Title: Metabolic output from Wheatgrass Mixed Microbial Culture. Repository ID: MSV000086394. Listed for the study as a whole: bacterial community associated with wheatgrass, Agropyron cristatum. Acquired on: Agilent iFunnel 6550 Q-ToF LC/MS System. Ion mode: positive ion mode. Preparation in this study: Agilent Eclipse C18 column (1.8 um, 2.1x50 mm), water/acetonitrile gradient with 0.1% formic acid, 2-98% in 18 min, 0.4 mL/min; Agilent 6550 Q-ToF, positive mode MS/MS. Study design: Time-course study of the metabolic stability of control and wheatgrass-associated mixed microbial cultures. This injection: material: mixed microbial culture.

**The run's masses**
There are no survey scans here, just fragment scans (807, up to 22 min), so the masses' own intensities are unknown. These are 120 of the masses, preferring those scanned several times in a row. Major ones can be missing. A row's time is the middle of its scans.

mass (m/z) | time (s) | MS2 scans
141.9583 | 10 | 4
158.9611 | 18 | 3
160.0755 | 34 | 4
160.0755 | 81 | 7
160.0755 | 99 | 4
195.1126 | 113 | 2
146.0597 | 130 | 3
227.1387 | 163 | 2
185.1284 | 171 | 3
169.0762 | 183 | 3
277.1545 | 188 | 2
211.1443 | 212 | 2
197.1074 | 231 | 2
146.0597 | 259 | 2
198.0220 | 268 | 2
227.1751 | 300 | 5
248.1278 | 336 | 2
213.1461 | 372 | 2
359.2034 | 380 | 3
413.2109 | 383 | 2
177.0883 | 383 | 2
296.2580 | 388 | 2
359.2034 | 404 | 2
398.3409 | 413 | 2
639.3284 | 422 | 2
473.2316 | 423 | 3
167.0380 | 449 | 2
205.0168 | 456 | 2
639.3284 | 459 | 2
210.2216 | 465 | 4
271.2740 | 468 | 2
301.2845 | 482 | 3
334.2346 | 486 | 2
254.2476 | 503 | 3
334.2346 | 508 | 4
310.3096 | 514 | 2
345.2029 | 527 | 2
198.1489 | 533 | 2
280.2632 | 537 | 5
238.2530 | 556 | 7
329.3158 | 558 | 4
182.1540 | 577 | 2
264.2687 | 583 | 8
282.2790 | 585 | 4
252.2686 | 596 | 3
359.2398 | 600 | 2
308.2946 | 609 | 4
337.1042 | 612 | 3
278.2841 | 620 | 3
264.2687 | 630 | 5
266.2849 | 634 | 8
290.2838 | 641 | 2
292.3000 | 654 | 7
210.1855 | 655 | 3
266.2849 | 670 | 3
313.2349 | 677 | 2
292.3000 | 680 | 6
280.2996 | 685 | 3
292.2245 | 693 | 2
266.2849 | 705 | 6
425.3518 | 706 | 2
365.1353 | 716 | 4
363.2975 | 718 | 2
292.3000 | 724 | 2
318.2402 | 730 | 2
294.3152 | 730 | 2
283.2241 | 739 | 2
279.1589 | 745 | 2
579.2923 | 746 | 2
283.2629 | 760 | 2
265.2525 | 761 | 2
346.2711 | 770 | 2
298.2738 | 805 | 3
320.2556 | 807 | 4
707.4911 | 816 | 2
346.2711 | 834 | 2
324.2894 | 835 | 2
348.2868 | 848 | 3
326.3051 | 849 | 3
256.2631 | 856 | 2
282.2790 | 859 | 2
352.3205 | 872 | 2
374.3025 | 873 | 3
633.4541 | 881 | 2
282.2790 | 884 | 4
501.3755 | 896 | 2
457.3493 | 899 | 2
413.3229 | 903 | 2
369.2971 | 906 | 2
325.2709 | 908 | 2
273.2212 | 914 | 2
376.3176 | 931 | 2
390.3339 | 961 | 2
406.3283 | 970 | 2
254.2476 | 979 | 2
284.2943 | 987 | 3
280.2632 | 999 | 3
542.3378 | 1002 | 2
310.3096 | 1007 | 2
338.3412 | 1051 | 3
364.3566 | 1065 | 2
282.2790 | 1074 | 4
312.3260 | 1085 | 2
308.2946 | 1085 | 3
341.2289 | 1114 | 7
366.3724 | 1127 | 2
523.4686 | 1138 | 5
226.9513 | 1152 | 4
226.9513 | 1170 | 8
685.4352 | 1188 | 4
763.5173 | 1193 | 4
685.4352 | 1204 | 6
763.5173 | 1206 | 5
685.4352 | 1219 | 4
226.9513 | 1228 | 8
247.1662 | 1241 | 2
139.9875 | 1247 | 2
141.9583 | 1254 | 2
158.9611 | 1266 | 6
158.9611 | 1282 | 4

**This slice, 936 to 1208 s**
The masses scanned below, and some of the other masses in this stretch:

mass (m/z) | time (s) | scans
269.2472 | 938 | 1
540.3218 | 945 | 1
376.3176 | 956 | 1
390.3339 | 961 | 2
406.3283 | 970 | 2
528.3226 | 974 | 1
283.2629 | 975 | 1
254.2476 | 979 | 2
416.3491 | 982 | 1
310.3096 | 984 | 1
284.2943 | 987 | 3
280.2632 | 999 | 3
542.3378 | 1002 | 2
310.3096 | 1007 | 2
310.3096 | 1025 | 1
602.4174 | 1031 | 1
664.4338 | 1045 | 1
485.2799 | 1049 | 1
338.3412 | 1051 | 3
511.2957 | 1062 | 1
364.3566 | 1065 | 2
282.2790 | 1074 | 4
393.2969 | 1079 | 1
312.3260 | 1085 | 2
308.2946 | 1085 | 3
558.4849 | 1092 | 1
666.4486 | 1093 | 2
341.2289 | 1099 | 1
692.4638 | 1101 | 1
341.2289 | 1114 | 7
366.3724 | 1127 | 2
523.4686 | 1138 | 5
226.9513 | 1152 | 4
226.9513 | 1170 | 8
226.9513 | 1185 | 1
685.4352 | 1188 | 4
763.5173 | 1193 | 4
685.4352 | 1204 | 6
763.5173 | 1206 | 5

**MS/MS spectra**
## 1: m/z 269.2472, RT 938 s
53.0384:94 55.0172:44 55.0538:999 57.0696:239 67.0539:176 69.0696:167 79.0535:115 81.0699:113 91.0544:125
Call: Ion C17H33O2+, likely [M+H]+ of C17H32O2; structure open. Estimated probability 0.73.
Peaks: m/z 53.0384 C4H5+; m/z 55.0172 C3H3O+; m/z 55.0538 C4H7+; m/z 57.0696 C4H9+; m/z 67.0539 C5H7+; m/z 69.0696 C5H9+; m/z 79.0535 C6H7+; m/z 81.0699 C6H9+; m/z 91.0544 C7H7+

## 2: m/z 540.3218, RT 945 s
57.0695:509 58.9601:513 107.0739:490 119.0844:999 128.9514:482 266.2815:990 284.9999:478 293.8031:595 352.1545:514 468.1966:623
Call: By mass alone: 57.0695 C4H9+.

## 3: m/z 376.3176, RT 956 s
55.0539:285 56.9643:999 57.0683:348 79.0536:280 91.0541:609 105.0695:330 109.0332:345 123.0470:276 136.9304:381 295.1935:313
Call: By mass alone: 105.0695 C8H9+, 91.0541 C7H7+, 79.0536 C6H7+, 55.0539 C4H7+. Often a marker: 91.0541 (benzyl or tropylium); isomers are possible.

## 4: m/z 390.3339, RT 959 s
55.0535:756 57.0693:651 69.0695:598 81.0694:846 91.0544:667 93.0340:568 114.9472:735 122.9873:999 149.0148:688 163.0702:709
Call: Ion formula probably C23H45NNaO2+. This ion alone may not settle the call.

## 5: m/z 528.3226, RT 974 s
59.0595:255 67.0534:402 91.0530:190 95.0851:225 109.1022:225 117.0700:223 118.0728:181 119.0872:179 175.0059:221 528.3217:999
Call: By mass alone: 117.0700 C9H9+, 95.0851 C7H11+, 67.0534 C5H7+, 59.0595 C2H7N2+.

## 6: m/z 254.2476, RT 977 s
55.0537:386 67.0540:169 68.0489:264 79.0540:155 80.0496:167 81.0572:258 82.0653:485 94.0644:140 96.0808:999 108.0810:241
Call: Ion C16H32NO+, likely [M+H]+ of C16H31NO; structure open. Estimated probability 0.93.
Peaks: m/z 55.0537 C4H7+; m/z 67.0540 C5H7+; m/z 68.0489 C4H6N+; m/z 79.0540 C6H7+; m/z 80.0496 C5H6N+; m/z 82.0653 C5H8N+; m/z 94.0644 C6H8N+; m/z 96.0808 C6H10N+; m/z 108.0810 C7H10N+

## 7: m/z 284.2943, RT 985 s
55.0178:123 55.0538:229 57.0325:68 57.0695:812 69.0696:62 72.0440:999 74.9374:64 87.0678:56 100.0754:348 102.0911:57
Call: Ion C18H38NO+, likely [M+H]+ of C18H37NO; structure open. Estimated probability 0.96. Likely class: Fatty Acyls.
Peaks: m/z 55.0178 C3H3O+; m/z 55.0538 C4H7+; m/z 57.0325 C3H5O+; m/z 57.0695 C4H9+; m/z 69.0696 C5H9+; m/z 72.0440 C3H6NO+; m/z 100.0754 C5H10NO+; m/z 102.0911 C5H12NO+

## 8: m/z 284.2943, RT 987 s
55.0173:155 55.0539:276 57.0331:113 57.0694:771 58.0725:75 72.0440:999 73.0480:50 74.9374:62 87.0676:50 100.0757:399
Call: Ion C18H38NO+, likely [M+H]+ of C18H37NO; structure open. Estimated probability 0.96. Likely class: Fatty Acyls.
Peaks: m/z 55.0173 C3H3O+; m/z 55.0539 C4H7+; m/z 57.0331 C3H5O+; m/z 57.0694 C4H9+; m/z 72.0440 C3H6NO+; m/z 100.0757 C5H10NO+

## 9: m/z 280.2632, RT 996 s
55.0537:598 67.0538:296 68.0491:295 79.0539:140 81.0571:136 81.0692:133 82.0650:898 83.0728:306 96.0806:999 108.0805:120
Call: The ion is C18H34NO+. Estimated probability 0.99.
Peaks: m/z 55.0537 C4H7+; m/z 67.0538 C5H7+; m/z 68.0491 C4H6N+; m/z 79.0539 C6H7+; m/z 81.0692 C6H9+; m/z 82.0650 C5H8N+; m/z 96.0806 C6H10N+; m/z 108.0805 C7H10N+

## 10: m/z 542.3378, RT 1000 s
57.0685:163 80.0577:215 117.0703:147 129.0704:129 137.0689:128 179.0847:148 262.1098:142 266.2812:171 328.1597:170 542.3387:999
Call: By mass alone: 129.0704 C10H9+, 117.0703 C9H9+.

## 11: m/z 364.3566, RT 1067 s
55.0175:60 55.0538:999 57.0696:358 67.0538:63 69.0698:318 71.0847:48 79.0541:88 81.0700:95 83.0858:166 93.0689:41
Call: The ion is C24H46NO+. Estimated probability 0.99.
Peaks: m/z 55.0175 C3H3O+; m/z 55.0538 C4H7+; m/z 57.0696 C4H9+; m/z 67.0538 C5H7+; m/z 69.0698 C5H9+; m/z 71.0847 C5H11+; m/z 79.0541 C6H7+; m/z 81.0700 C6H9+; m/z 83.0858 C6H11+; m/z 93.0689 C7H9+

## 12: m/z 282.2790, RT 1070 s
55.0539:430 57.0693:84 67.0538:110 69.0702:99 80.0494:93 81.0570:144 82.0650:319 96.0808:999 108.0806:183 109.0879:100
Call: Ion C18H36NO+, likely [M+H]+ of C18H35NO; structure open. Estimated probability 0.95.
Peaks: m/z 55.0539 C4H7+; m/z 57.0693 C4H9+; m/z 67.0538 C5H7+; m/z 69.0702 C5H9+; m/z 80.0494 C5H6N+; m/z 82.0650 C5H8N+; m/z 96.0808 C6H10N+; m/z 108.0806 C7H10N+

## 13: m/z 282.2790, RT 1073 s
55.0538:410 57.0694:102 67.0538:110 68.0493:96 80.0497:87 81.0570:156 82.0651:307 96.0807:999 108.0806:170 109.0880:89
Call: Ion C18H36NO+, likely [M+H]+ of C18H35NO; structure open. Estimated probability 0.95.
Peaks: m/z 55.0538 C4H7+; m/z 57.0694 C4H9+; m/z 67.0538 C5H7+; m/z 68.0493 C4H6N+; m/z 80.0497 C5H6N+; m/z 82.0651 C5H8N+; m/z 96.0807 C6H10N+; m/z 108.0806 C7H10N+

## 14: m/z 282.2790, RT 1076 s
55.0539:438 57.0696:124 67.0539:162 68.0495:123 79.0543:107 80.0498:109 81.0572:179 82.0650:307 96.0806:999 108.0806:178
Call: Ion C18H36NO+, likely [M+H]+ of C18H35NO; structure open. Estimated probability 0.95.
Peaks: m/z 55.0539 C4H7+; m/z 57.0696 C4H9+; m/z 67.0539 C5H7+; m/z 68.0495 C4H6N+; m/z 79.0543 C6H7+; m/z 80.0498 C5H6N+; m/z 82.0650 C5H8N+; m/z 96.0806 C6H10N+; m/z 108.0806 C7H10N+

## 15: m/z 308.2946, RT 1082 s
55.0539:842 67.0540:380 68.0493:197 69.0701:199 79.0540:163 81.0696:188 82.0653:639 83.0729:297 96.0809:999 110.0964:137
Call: The ion is C20H38NO+. Estimated probability 0.99.
Peaks: m/z 55.0539 C4H7+; m/z 67.0540 C5H7+; m/z 68.0493 C4H6N+; m/z 69.0701 C5H9+; m/z 79.0540 C6H7+; m/z 81.0696 C6H9+; m/z 82.0653 C5H8N+; m/z 96.0809 C6H10N+; m/z 110.0964 C7H12N+

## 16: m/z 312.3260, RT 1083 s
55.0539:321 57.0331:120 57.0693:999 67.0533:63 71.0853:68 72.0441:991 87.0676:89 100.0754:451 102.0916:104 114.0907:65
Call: Ion C20H42NO+, likely [M+H]+ of C20H41NO; structure open. Estimated probability 0.98. Likely class: Fatty Acyls.
Candidates for C20H41NO [M+H]+, with the chance of each: N,N-dimethyloctadecanamide, CCCCCCCCCCCCCCCCCC(=O)N(C)C, p=0.43; something else, p=0.57
Peaks: m/z 55.0539 C4H7+; m/z 57.0331 C3H5O+; m/z 57.0693 C4H9+; m/z 67.0533 C5H7+; m/z 71.0853 C5H11+; m/z 72.0441 C3H6NO+; m/z 100.0754 C5H10NO+; m/z 102.0916 C5H12NO+; m/z 114.0907 C6H12NO+

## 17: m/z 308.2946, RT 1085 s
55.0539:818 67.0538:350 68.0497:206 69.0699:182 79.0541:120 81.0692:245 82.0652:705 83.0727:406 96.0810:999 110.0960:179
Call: Ion C20H38NO+, likely [M+H]+ of C20H37NO; structure open. Estimated probability 0.82.
Peaks: m/z 55.0539 C4H7+; m/z 67.0538 C5H7+; m/z 68.0497 C4H6N+; m/z 69.0699 C5H9+; m/z 79.0541 C6H7+; m/z 81.0692 C6H9+; m/z 82.0652 C5H8N+; m/z 96.0810 C6H10N+; m/z 110.0960 C7H12N+

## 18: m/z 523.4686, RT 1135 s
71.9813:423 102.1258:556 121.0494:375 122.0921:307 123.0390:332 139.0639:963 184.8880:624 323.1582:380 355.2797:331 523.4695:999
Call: By mass alone: 121.0494 C4H9O4+.

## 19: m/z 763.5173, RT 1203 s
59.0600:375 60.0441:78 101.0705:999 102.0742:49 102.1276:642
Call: By mass alone: 102.1276 C6H16N+, 101.0705 C4H9N2O+, 60.0441 C2H6NO+, 59.0600 C2H7N2+.

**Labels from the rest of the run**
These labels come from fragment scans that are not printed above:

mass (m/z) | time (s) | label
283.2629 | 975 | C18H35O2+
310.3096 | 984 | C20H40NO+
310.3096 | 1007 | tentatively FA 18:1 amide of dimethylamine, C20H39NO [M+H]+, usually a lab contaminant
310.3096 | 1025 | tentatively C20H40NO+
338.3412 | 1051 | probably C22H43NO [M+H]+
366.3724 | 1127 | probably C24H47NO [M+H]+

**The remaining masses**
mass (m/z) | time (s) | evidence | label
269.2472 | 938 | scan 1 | probably C17H32O2 [M+H]+
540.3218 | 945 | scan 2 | unknown
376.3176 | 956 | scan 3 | unknown
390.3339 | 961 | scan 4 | tentatively C23H45NNaO2+
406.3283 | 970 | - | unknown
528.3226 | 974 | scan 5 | unknown
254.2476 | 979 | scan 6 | probably C16H31NO [M+H]+
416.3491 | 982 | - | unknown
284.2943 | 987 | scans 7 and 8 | probably C18H37NO [M+H]+
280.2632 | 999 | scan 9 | C18H34NO+
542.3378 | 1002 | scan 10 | unknown
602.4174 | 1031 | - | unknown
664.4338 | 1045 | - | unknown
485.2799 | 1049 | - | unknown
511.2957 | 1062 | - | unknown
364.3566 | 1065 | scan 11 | C24H46NO+
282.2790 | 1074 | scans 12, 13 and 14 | probably C18H35NO [M+H]+
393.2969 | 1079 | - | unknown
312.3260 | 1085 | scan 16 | probably C20H41NO [M+H]+
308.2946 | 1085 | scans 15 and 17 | probably C20H37NO [M+H]+
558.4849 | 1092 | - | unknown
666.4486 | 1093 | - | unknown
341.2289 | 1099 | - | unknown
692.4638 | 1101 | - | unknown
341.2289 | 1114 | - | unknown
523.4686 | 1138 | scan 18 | unknown
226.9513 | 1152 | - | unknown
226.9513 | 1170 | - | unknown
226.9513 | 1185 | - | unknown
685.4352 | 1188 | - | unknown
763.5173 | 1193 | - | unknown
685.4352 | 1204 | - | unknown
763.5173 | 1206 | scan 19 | unknown